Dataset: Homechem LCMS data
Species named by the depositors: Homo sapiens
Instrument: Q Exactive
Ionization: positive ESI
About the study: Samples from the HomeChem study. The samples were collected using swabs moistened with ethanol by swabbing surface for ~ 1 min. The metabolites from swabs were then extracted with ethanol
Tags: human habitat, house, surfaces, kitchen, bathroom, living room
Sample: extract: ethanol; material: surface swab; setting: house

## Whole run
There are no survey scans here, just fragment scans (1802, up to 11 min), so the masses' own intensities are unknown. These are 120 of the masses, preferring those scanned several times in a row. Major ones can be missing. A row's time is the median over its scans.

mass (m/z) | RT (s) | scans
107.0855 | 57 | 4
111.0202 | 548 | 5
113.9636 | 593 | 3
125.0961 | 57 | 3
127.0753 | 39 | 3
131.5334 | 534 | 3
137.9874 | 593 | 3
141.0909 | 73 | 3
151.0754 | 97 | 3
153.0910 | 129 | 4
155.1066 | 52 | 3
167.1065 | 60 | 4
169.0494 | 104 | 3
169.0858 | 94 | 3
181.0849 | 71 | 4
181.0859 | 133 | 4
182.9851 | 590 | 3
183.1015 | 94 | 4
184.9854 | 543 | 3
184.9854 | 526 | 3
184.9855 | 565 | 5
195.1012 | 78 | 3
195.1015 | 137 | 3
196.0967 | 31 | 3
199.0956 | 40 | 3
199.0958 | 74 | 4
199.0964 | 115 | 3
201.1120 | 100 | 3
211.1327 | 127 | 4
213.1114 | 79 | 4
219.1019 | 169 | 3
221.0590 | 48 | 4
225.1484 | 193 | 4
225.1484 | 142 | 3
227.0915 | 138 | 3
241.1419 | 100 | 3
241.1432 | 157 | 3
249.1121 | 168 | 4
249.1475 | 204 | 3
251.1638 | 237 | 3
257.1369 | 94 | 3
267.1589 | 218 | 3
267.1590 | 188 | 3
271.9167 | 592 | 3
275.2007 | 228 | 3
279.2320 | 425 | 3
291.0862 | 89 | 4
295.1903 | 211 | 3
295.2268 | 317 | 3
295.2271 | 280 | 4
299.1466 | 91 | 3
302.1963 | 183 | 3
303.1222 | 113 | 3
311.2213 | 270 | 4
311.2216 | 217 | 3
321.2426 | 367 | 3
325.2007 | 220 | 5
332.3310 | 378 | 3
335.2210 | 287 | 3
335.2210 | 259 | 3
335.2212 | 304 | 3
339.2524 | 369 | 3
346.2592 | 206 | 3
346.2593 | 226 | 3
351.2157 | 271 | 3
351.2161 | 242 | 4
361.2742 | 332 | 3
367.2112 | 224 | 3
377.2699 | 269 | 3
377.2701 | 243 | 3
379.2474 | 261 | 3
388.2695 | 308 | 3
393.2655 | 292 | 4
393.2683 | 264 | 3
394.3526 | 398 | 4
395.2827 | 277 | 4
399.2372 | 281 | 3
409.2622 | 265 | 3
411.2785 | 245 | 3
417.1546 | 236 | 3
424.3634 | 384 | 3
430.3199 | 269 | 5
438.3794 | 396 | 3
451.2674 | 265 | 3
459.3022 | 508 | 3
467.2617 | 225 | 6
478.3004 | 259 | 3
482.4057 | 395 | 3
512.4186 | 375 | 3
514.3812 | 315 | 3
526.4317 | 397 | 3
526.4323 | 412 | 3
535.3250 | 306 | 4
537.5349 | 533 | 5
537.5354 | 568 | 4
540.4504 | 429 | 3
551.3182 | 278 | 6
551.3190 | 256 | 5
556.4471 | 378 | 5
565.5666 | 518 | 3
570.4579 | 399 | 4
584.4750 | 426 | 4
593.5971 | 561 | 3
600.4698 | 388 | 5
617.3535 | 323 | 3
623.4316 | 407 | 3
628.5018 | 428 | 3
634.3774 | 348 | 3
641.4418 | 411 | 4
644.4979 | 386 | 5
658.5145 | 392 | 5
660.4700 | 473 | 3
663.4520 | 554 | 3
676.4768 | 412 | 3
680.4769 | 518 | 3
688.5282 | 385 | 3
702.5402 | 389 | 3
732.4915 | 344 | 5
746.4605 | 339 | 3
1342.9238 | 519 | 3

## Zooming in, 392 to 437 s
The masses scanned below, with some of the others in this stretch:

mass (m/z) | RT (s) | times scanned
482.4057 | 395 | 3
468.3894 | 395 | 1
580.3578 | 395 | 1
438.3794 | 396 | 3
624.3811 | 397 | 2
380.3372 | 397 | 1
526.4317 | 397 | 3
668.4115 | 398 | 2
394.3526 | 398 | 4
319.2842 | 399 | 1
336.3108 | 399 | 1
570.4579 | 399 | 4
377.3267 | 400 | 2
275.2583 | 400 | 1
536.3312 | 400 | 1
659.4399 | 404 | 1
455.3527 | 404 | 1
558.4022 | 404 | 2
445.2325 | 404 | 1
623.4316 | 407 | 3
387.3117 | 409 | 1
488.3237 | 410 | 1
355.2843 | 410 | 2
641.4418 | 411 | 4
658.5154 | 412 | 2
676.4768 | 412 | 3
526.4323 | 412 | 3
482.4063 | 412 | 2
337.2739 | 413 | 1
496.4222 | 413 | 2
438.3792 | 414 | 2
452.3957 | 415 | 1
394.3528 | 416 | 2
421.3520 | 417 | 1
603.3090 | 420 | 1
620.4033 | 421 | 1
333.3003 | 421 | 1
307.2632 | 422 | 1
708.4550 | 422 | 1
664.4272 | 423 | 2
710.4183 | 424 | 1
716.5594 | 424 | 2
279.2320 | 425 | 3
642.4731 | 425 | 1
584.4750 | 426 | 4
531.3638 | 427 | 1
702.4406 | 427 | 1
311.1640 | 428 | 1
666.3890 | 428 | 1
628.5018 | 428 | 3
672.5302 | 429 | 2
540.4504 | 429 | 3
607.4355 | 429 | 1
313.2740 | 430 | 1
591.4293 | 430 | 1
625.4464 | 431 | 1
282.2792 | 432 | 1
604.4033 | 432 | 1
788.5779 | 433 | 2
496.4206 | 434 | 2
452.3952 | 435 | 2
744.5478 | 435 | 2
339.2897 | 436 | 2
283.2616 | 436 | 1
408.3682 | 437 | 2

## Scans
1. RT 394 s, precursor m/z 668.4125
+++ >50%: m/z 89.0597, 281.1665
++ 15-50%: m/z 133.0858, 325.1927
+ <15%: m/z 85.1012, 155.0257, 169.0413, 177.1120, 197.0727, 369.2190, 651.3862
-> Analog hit: Nonoxynol-9 | CCCCCCCCCc1ccc(OCCOCCOCCOCCOCCOCCOCCOCCOCCO)cc1 | [M+NH4]+ | delta +33.9610 | +Cl -H. Likely C33H59ClO10, observed as [M+NH4]+. The scaffold is a hypothesis.
Fragment ions:
- m/z 651.3862 C33H60ClO10+
- m/z 325.1927 C19H30ClO2+
- m/z 281.1665 C17H26ClO+
- m/z 197.0727 C11H14ClO+
- m/z 177.1120 C8H17O4+
- m/z 169.0413 C9H10ClO+
- m/z 155.0257 C8H8ClO+
- m/z 133.0858 C6H13O3+
- m/z 89.0597 C4H9O2+
- m/z 85.1012 C6H13+

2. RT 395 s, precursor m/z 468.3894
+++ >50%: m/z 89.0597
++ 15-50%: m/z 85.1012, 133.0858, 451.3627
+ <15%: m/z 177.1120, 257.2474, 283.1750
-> C24H54NO7+; most likely C24H50O7 as [M+NH4]+. No structure assigned. Estimated probability 0.82. Likely class: Organooxygen compounds.
Candidates for C24H50O7 [M+NH4]+, with the chance of each:
- Hexaethylene glycol monododecyl ether, CCCCCCCCCCCCOCCOCCOCCOCCOCCOCCO (38%)
- CCCCCCCCCCC(C)OCCOCCOCCOCCOCCOCCO (in silico) (5%)
- not listed (57%)
Fragment ions:
- m/z 451.3627 C24H51O7+
- m/z 283.1750 C12H27O7+
- m/z 257.2474 C16H33O2+
- m/z 85.1012 C6H13+

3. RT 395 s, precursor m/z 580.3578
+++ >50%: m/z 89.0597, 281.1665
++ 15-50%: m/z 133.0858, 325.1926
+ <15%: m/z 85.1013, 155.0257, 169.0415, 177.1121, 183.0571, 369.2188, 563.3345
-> Ion formula probably C29H55ClNO8+. This scan alone may not settle the call. Estimated probability 0.72.
Candidates for C29H51ClO8 [M+NH4]+, with the chance of each:
- CCCCCCCCCc1ccc(OCCOCCOCCOCCOCCOCCOCCO)c(Cl)c1 (in silico) (10%)
- not listed (90%)
Fragment ions:
- m/z 563.3345 C29H52ClO8+
- m/z 281.1665 C17H26ClO+
- m/z 183.0571 C10H12ClO+
- m/z 169.0415 C9H10ClO+
- m/z 155.0257 C8H8ClO+
- m/z 85.1013 C6H13+

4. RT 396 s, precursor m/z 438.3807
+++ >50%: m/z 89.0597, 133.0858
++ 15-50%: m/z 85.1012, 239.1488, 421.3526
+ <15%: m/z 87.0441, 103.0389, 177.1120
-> Ion formula probably C23H52NO6+. This scan alone may not settle the call. Estimated probability 0.67.
Candidates for C23H48O6 [M+NH4]+, with the chance of each:
- 2-[2-[2-[2-(2-tridecoxyethoxy)ethoxy]ethoxy]ethoxy]ethanol, CCCCCCCCCCCCCOCCOCCOCCOCCOCCO (21%)
- not listed (79%)
Fragment ions:
- m/z 421.3526 C23H49O6+
- m/z 239.1488 C10H23O6+
- m/z 103.0389 C4H7O3+
- m/z 87.0441 C4H7O2+
- m/z 85.1012 C6H13+

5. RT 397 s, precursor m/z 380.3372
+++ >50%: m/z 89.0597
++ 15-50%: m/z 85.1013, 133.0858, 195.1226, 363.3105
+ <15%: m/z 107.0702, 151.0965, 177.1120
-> [M+NH4]+ of C20H42O5; probably 3,6,9,12-Tetraoxatetracosan-1-ol, CCCCCCCCCCCCOCCOCCOCCOCCO or a near isomer. Estimated probability 0.83. Likely class: Organooxygen compounds.
Fragment ions:
- m/z 363.3105 C20H43O5+
- m/z 195.1226 C8H19O5+
- m/z 151.0965 C6H15O4+
- m/z 107.0702 C4H11O3+
- m/z 85.1013 C6H13+

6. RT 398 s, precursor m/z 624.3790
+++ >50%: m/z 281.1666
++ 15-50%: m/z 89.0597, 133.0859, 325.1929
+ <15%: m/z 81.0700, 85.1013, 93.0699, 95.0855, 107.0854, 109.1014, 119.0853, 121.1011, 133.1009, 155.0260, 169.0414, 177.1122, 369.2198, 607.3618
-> Fragments with one fitting formula: 133.1009 C10H13+, 133.0859 C6H13O3+, 119.0853 C9H11+, 109.1014 C8H13+, 107.0854 C8H11+, 95.0855 C7H11+, 93.0699 C7H9+, 89.0597 C4H9O2+, 85.1013 C6H13+, 81.0700 C6H9+. Ranked ion formulas (unconfirmed): C30H60NO8P2+ 0.29.

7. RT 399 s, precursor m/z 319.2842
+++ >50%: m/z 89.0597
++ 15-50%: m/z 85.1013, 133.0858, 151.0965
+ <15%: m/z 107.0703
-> The ion is C18H39O4+. Estimated probability 0.99. Likely class: Organooxygen compounds.
Fragment ions:
- m/z 151.0965 C6H15O4+
- m/z 107.0703 C4H11O3+
- m/z 85.1013 C6H13+

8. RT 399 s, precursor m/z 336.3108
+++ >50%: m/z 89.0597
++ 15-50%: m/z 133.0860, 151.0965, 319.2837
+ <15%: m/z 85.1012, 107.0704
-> [M+NH4]+ of C18H38O4; probably Triethylene Glycol Monododecyl Ether, CCCCCCCCCCCCOCCOCCOCCO or a near isomer. Estimated probability 0.72. Likely class: Organooxygen compounds.
Fragment ions:
- m/z 319.2837 C18H39O4+
- m/z 151.0965 C6H15O4+
- m/z 107.0704 C4H11O3+
- m/z 85.1012 C6H13+

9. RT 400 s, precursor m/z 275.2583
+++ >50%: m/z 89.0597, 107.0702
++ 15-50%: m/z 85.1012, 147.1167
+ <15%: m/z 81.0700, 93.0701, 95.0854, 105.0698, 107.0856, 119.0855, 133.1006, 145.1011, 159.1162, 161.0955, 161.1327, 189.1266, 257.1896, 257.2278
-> [M+H]+ of C16H34O3; a weak lead is 2-(2-dodecoxyethoxy)ethanol, CCCCCCCCCCCCOCCOCCO or something close to it. Estimated probability 0.50.
Candidates for C16H34O3 [M+H]+, with the chance of each:
- 2-(2-dodecoxyethoxy)ethanol, CCCCCCCCCCCCOCCOCCO (36%)
- not listed (64%)
Fragment ions:
- m/z 107.0856 C8H11+
- m/z 107.0702 C4H11O3+
- m/z 95.0854 C7H11+
- m/z 93.0701 C7H9+
- m/z 85.1012 C6H13+
- m/z 81.0700 C6H9+

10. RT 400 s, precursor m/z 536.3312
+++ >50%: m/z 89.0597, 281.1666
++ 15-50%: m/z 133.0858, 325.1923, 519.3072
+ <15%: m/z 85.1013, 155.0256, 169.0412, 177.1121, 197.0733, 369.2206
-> Fragments with one fitting formula: 133.0858 C6H13O3+, 89.0597 C4H9O2+, 85.1013 C6H13+.

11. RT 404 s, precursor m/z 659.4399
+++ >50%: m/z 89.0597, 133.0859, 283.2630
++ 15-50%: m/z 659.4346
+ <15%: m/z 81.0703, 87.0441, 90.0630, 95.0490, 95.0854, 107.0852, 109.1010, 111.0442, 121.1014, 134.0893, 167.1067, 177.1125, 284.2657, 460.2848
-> Fragments with one fitting formula: 133.0859 C6H13O3+, 111.0442 C6H7O2+, 109.1010 C8H13+, 107.0852 C8H11+, 95.0854 C7H11+, 95.0490 C6H7O+, 89.0597 C4H9O2+, 87.0441 C4H7O2+, 81.0703 C6H9+.

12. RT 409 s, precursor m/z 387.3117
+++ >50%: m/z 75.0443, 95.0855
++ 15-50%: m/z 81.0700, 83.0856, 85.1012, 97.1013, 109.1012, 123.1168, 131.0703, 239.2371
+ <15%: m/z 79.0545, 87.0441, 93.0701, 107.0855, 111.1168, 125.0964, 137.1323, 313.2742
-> C22H43O5+; most likely C22H42O5 as [M+H]+. No structure assigned. Estimated probability 0.72.
Candidates for C22H44O6 [M+H-H2O]+, with the chance of each:
- [3-(2,3-dihydroxypropoxy)-2-hydroxypropyl] hexadecanoate, CCCCCCCCCCCCCCCC(=O)OCC(O)COCC(O)CO (5%)
- not listed (95%)
Fragment ions:
- m/z 313.2742 C19H37O3+
- m/z 239.2371 C16H31O+
- m/z 137.1323 C10H17+
- m/z 131.0703 C6H11O3+
- m/z 123.1168 C9H15+
- m/z 111.1168 C8H15+
- m/z 109.1012 C8H13+
- m/z 107.0855 C8H11+
- m/z 97.1013 C7H13+
- m/z 95.0855 C7H11+
- m/z 93.0701 C7H9+
- m/z 87.0441 C4H7O2+
- m/z 85.1012 C6H13+
- m/z 83.0856 C6H11+
- m/z 81.0700 C6H9+
- m/z 79.0545 C6H7+
- m/z 75.0443 C3H7O2+

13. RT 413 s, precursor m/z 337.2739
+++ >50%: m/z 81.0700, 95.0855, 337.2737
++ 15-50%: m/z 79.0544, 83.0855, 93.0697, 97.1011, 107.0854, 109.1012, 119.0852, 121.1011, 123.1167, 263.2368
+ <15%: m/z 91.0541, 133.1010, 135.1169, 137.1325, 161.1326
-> The ion is C21H37O3+. Estimated probability 1.00.
Fragment ions:
- m/z 337.2737 precursor
- m/z 263.2368 C18H31O+
- m/z 161.1326 C12H17+
- m/z 137.1325 C10H17+
- m/z 135.1169 C10H15+
- m/z 133.1010 C10H13+
- m/z 123.1167 C9H15+
- m/z 119.0852 C9H11+
- m/z 109.1012 C8H13+
- m/z 107.0854 C8H11+
- m/z 97.1011 C7H13+
- m/z 95.0855 C7H11+
- m/z 93.0697 C7H9+
- m/z 91.0541 C7H7+
- m/z 83.0855 C6H11+
- m/z 81.0700 C6H9+
- m/z 79.0544 C6H7+

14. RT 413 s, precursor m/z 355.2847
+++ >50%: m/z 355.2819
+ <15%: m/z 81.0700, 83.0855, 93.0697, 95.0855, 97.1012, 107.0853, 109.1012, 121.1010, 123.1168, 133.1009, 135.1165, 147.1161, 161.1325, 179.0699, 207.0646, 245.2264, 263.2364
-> C21H38O4, [M+H]+: MG 18:2 or an isomer (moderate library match). Class: monoacylglycerol.
Fragment ions:
- m/z 355.2819 precursor
- m/z 263.2364 C18H31O+
- m/z 245.2264 C18H29+
- m/z 161.1325 C12H17+
- m/z 147.1161 C11H15+
- m/z 135.1165 C10H15+
- m/z 133.1009 C10H13+
- m/z 123.1168 C9H15+
- m/z 109.1012 C8H13+
- m/z 107.0853 C8H11+
- m/z 97.1012 C7H13+
- m/z 95.0855 C7H11+
- m/z 93.0697 C7H9+
- m/z 83.0855 C6H11+
- m/z 81.0700 C6H9+

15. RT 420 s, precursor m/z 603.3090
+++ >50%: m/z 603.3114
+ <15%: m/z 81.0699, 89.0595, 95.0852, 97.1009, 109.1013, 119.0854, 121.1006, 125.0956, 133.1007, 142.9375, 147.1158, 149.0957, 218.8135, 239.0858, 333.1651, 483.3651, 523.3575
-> Fragments with one fitting formula: 133.1007 C10H13+, 119.0854 C9H11+, 109.1013 C8H13+, 97.1009 C7H13+, 95.0852 C7H11+, 89.0595 C4H9O2+, 81.0699 C6H9+.

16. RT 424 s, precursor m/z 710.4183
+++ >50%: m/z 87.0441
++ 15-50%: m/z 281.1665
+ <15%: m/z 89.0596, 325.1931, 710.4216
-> Fragments with one fitting formula: 87.0441 C4H7O2+. Ranked ion formulas (unconfirmed): C41H61NO7P+ 0.16.

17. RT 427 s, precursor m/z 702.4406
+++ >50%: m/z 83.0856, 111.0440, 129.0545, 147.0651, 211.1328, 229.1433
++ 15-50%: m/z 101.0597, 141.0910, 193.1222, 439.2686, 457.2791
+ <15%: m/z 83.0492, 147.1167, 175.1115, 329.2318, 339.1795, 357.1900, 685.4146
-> Losses from the precursor: NH3 to 685.4146. Fragments with one fitting formula: 147.1167 C11H15+, 141.0910 C8H13O2+, 129.0545 C6H9O3+, 111.0440 C6H7O2+, 101.0597 C5H9O2+, 83.0856 C6H11+, 83.0492 C5H7O+. Ranked ion formulas (unconfirmed): C36H64NO12+ 0.38.

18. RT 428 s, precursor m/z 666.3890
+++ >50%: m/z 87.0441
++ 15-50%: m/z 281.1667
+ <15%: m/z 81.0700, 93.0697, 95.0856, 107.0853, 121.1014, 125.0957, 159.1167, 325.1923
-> Fragments with one fitting formula: 107.0853 C8H11+, 95.0856 C7H11+, 93.0697 C7H9+, 87.0441 C4H7O2+.

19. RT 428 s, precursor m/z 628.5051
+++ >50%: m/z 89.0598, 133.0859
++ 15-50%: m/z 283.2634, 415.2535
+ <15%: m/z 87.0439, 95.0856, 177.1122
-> Fragments with one fitting formula: 133.0859 C6H13O3+, 89.0598 C4H9O2+, 87.0439 C4H7O2+.

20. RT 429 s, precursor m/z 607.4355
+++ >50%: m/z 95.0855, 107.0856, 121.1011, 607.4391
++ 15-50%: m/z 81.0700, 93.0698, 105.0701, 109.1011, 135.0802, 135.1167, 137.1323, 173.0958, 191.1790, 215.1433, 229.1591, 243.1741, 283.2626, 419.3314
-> The ion is C39H59O5+. This scan alone may not settle the call. Estimated probability 0.94.
Fragment ions:
- m/z 607.4391 precursor
- m/z 419.3314 C30H43O+
- m/z 283.2626 C18H35O2+
- m/z 243.1741 C17H23O+
- m/z 229.1591 C16H21O+
- m/z 215.1433 C15H19O+
- m/z 191.1790 C14H23+
- m/z 173.0958 C12H13O+
- m/z 137.1323 C10H17+
- m/z 135.1167 C10H15+
- m/z 109.1011 C8H13+
- m/z 107.0856 C8H11+
- m/z 105.0701 C8H9+
- m/z 95.0855 C7H11+
- m/z 93.0698 C7H9+
- m/z 81.0700 C6H9+

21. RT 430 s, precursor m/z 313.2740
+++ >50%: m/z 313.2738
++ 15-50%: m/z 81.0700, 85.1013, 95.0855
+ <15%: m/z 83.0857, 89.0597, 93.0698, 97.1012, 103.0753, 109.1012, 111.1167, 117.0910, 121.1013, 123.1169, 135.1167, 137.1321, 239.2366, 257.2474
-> The ion is C19H37O3+. Estimated probability 1.00. Likely class: Glycerolipids.
Fragment ions:
- m/z 313.2738 precursor
- m/z 257.2474 C16H33O2+
- m/z 239.2366 C16H31O+
- m/z 137.1321 C10H17+
- m/z 135.1167 C10H15+
- m/z 123.1169 C9H15+
- m/z 117.0910 C6H13O2+
- m/z 111.1167 C8H15+
- m/z 109.1012 C8H13+
- m/z 103.0753 C5H11O2+
- m/z 97.1012 C7H13+
- m/z 95.0855 C7H11+
- m/z 93.0698 C7H9+
- m/z 85.1013 C6H13+
- m/z 83.0857 C6H11+
- m/z 81.0700 C6H9+

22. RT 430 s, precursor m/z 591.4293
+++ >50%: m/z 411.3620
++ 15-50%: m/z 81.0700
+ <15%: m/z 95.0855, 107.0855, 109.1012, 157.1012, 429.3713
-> C31H60NO9+; most likely C31H56O9 as [M+NH4]+. No structure assigned. What was isolated is the M+1 isotope of that ion. Estimated probability 0.71.

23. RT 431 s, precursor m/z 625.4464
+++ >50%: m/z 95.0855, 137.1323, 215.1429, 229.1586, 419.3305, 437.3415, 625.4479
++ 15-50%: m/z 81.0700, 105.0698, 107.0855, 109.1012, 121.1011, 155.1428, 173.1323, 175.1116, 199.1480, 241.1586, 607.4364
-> Ion formula probably C39H61O6+. This scan alone may not settle the call. Estimated probability 0.71.
Fragment ions:
- m/z 625.4479 precursor
- m/z 607.4364 C39H59O5+
- m/z 437.3415 C30H45O2+
- m/z 419.3305 C30H43O+
- m/z 241.1586 C17H21O+
- m/z 229.1586 C16H21O+
- m/z 215.1429 C15H19O+
- m/z 199.1480 C15H19+
- m/z 175.1116 C12H15O+
- m/z 173.1323 C13H17+
- m/z 155.1428 C10H19O+
- m/z 137.1323 C10H17+
- m/z 109.1012 C8H13+
- m/z 107.0855 C8H11+
- m/z 105.0698 C8H9+
- m/z 95.0855 C7H11+
- m/z 81.0700 C6H9+

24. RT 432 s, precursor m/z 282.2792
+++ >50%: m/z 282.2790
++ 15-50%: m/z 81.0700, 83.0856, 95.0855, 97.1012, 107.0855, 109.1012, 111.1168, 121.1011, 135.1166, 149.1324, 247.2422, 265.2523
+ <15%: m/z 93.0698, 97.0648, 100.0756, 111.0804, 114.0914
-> Tentatively the lipid FA 18:1 amide (C18H35NO, [M+H]+). Estimated probability 0.52.
Fragment ions:
- m/z 282.2790 precursor
- m/z 265.2523 C18H33O+
- m/z 247.2422 C18H31+
- m/z 149.1324 C11H17+
- m/z 135.1166 C10H15+
- m/z 114.0914 C6H12NO+
- m/z 111.1168 C8H15+
- m/z 111.0804 C7H11O+
- m/z 109.1012 C8H13+
- m/z 107.0855 C8H11+
- m/z 100.0756 C5H10NO+
- m/z 97.1012 C7H13+
- m/z 97.0648 C6H9O+
- m/z 95.0855 C7H11+
- m/z 93.0698 C7H9+
- m/z 83.0856 C6H11+
- m/z 81.0700 C6H9+

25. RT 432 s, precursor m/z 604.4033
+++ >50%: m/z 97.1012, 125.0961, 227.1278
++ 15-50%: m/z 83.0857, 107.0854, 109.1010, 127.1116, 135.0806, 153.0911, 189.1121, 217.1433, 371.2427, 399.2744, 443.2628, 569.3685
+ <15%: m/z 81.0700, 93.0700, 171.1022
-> C31H58NO10+; most likely C31H54O10 as [M+NH4]+. No structure assigned. Estimated probability 0.81.
Fragment ions:
- m/z 569.3685 C31H53O9+
- m/z 443.2628 C23H39O8+
- m/z 399.2744 C22H39O6+
- m/z 371.2427 C20H35O6+
- m/z 227.1278 C12H19O4+
- m/z 217.1433 C11H21O4+
- m/z 189.1121 C9H17O4+
- m/z 171.1022 C9H15O3+
- m/z 153.0911 C9H13O2+
- m/z 127.1116 C8H15O+
- m/z 109.1010 C8H13+
- m/z 107.0854 C8H11+
- m/z 97.1012 C7H13+
- m/z 93.0700 C7H9+
- m/z 83.0857 C6H11+
- m/z 81.0700 C6H9+

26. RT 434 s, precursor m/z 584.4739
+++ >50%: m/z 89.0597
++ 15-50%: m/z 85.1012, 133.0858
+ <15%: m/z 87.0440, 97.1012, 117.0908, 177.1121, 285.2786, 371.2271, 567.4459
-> [M+NH4]+ of C30H62O9; a weak lead is CCCCCCCCCCCCCCOCCOCCOCCOCCOCCOCCOCCOCCO or something close to it. Estimated probability 0.65. Likely class: Organooxygen compounds.
Fragment ions:
- m/z 567.4459 C30H63O9+
- m/z 371.2271 C16H35O9+
- m/z 285.2786 C18H37O2+
- m/z 177.1121 C8H17O4+
- m/z 133.0858 C6H13O3+
- m/z 117.0908 C6H13O2+
- m/z 97.1012 C7H13+
- m/z 89.0597 C4H9O2+
- m/z 87.0440 C4H7O2+
- m/z 85.1012 C6H13+

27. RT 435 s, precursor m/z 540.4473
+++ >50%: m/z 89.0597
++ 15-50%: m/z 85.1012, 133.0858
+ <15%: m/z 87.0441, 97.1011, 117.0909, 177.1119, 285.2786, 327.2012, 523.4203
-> [M+NH4]+ of C28H58O8; a weak lead is CCCCCCCCCCCCCCOCCOCCOCCOCCOCCOCCOCCO or something close to it. Estimated probability 0.52. Likely class: Organooxygen compounds.
Fragment ions:
- m/z 523.4203 C28H59O8+
- m/z 327.2012 C14H31O8+
- m/z 285.2786 C18H37O2+
- m/z 117.0909 C6H13O2+
- m/z 97.1011 C7H13+
- m/z 87.0441 C4H7O2+
- m/z 85.1012 C6H13+

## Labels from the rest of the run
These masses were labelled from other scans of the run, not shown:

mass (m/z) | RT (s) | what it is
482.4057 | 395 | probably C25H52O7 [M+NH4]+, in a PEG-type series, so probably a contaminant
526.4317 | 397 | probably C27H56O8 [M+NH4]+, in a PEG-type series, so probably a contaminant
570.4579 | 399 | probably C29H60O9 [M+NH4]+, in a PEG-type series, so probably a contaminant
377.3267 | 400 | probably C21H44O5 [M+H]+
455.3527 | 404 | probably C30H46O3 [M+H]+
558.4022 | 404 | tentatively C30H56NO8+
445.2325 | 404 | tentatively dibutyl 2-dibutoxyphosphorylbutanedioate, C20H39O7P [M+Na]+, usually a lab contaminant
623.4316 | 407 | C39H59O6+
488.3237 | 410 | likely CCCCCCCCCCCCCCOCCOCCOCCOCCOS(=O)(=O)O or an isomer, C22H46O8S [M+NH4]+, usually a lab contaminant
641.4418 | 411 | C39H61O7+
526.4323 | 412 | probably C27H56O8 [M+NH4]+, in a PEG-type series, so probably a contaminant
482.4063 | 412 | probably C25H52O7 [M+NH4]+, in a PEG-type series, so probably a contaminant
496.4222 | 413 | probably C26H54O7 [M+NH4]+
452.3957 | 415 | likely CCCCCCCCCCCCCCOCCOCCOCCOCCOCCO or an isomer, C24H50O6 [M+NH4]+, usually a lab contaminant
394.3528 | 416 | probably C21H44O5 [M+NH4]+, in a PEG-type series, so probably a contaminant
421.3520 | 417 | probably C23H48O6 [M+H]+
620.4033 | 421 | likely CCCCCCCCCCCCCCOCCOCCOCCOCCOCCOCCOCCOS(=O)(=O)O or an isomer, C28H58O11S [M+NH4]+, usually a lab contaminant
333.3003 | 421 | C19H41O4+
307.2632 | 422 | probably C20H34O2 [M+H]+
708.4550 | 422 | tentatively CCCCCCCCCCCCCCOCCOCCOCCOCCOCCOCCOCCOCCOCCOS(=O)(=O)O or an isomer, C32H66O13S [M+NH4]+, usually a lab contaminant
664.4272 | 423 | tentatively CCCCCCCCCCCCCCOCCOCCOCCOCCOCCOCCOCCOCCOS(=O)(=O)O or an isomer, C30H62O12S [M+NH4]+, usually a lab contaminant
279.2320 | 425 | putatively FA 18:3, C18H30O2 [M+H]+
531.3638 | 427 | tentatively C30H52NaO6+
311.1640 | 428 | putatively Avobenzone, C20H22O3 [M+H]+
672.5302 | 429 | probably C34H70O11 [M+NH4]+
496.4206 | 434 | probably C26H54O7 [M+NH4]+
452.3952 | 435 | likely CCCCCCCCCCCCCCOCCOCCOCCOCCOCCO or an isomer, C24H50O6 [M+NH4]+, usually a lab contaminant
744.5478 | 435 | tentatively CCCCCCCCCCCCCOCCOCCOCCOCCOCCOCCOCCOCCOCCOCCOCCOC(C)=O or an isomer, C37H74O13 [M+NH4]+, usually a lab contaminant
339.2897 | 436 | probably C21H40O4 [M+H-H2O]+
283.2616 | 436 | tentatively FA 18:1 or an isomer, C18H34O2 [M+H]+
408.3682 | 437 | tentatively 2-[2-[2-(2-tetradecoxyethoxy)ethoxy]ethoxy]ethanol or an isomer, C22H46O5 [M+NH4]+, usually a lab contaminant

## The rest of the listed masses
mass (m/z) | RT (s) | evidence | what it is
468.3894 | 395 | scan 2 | probably C24H50O7 [M+NH4]+, in a PEG-type series, so probably a contaminant
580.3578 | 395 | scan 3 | tentatively C29H55ClNO8+
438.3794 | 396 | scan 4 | tentatively C23H52NO6+, in a PEG-type series, so probably a contaminant
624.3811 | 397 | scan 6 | not assigned
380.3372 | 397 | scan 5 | likely 3,6,9,12-Tetraoxatetracosan-1-ol or an isomer, C20H42O5 [M+NH4]+, usually a lab contaminant
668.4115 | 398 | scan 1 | probably C33H59ClO10 [M+NH4]+, in a PEG-type series, so probably a contaminant
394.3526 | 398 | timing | probably [M+NH4]+ of the molecule that gives 377.3267 (C21H44O5)
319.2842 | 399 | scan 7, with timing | probably [M+H]+ of the molecule that gives 336.3108 (likely Triethylene Glycol Monododecyl Ether or an isomer), usually a lab contaminant
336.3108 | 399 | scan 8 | likely Triethylene Glycol Monododecyl Ether or an isomer, C18H38O4 [M+NH4]+, usually a lab contaminant
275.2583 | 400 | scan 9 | tentatively 2-(2-dodecoxyethoxy)ethanol or an isomer, C16H34O3 [M+H]+, usually a lab contaminant
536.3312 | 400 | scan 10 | not assigned
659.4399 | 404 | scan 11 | not assigned
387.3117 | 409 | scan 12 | probably C22H42O5 [M+H]+
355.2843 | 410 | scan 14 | tentatively MG 18:2 or an isomer, C21H38O4 [M+H]+
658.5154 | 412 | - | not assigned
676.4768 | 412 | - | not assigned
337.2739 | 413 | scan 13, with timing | probably [M+H-H2O]+ of the molecule that gives 355.2843 (tentatively MG 18:2 or an isomer)
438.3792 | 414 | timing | probably [M+NH4]+ of the molecule that gives 421.3520 (C23H48O6)
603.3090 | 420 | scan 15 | not assigned
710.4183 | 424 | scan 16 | not assigned
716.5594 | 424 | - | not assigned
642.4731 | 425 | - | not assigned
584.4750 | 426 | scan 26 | tentatively CCCCCCCCCCCCCCOCCOCCOCCOCCOCCOCCOCCOCCO or an isomer, C30H62O9 [M+NH4]+, usually a lab contaminant
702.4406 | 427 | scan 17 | not assigned
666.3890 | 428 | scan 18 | not assigned
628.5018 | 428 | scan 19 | not assigned
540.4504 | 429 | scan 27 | tentatively CCCCCCCCCCCCCCOCCOCCOCCOCCOCCOCCOCCO or an isomer, C28H58O8 [M+NH4]+, usually a lab contaminant
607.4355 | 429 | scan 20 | probably C39H59O5+
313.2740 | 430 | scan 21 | C19H37O3+
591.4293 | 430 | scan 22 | perhaps an isotope peak of C31H60NO9+
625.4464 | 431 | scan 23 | tentatively C39H61O6+
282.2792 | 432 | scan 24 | tentatively FA 18:1 amide, C18H35NO [M+H]+, usually a lab contaminant
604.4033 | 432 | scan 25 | probably C31H54O10 [M+NH4]+
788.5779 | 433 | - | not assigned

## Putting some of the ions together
- At 399 s, 2 masses probably come from one molecule, likely Triethylene Glycol Monododecyl Ether or an isomer (C18H38O4), usually a lab contaminant: 336.3108 [M+NH4]+ and 319.2842 [M+H]+.
- At 400 s, 2 masses probably come from one molecule, C21H44O5: 377.3267 [M+H]+ and 394.3526 [M+NH4]+.
- At 410 s, 2 masses probably come from one molecule, tentatively MG 18:2 or an isomer (C21H38O4): 355.2843 [M+H]+ and 337.2739 [M+H-H2O]+.
- At 417 s, 2 masses probably come from one molecule, C23H48O6: 421.3520 [M+H]+ and 438.3792 [M+NH4]+.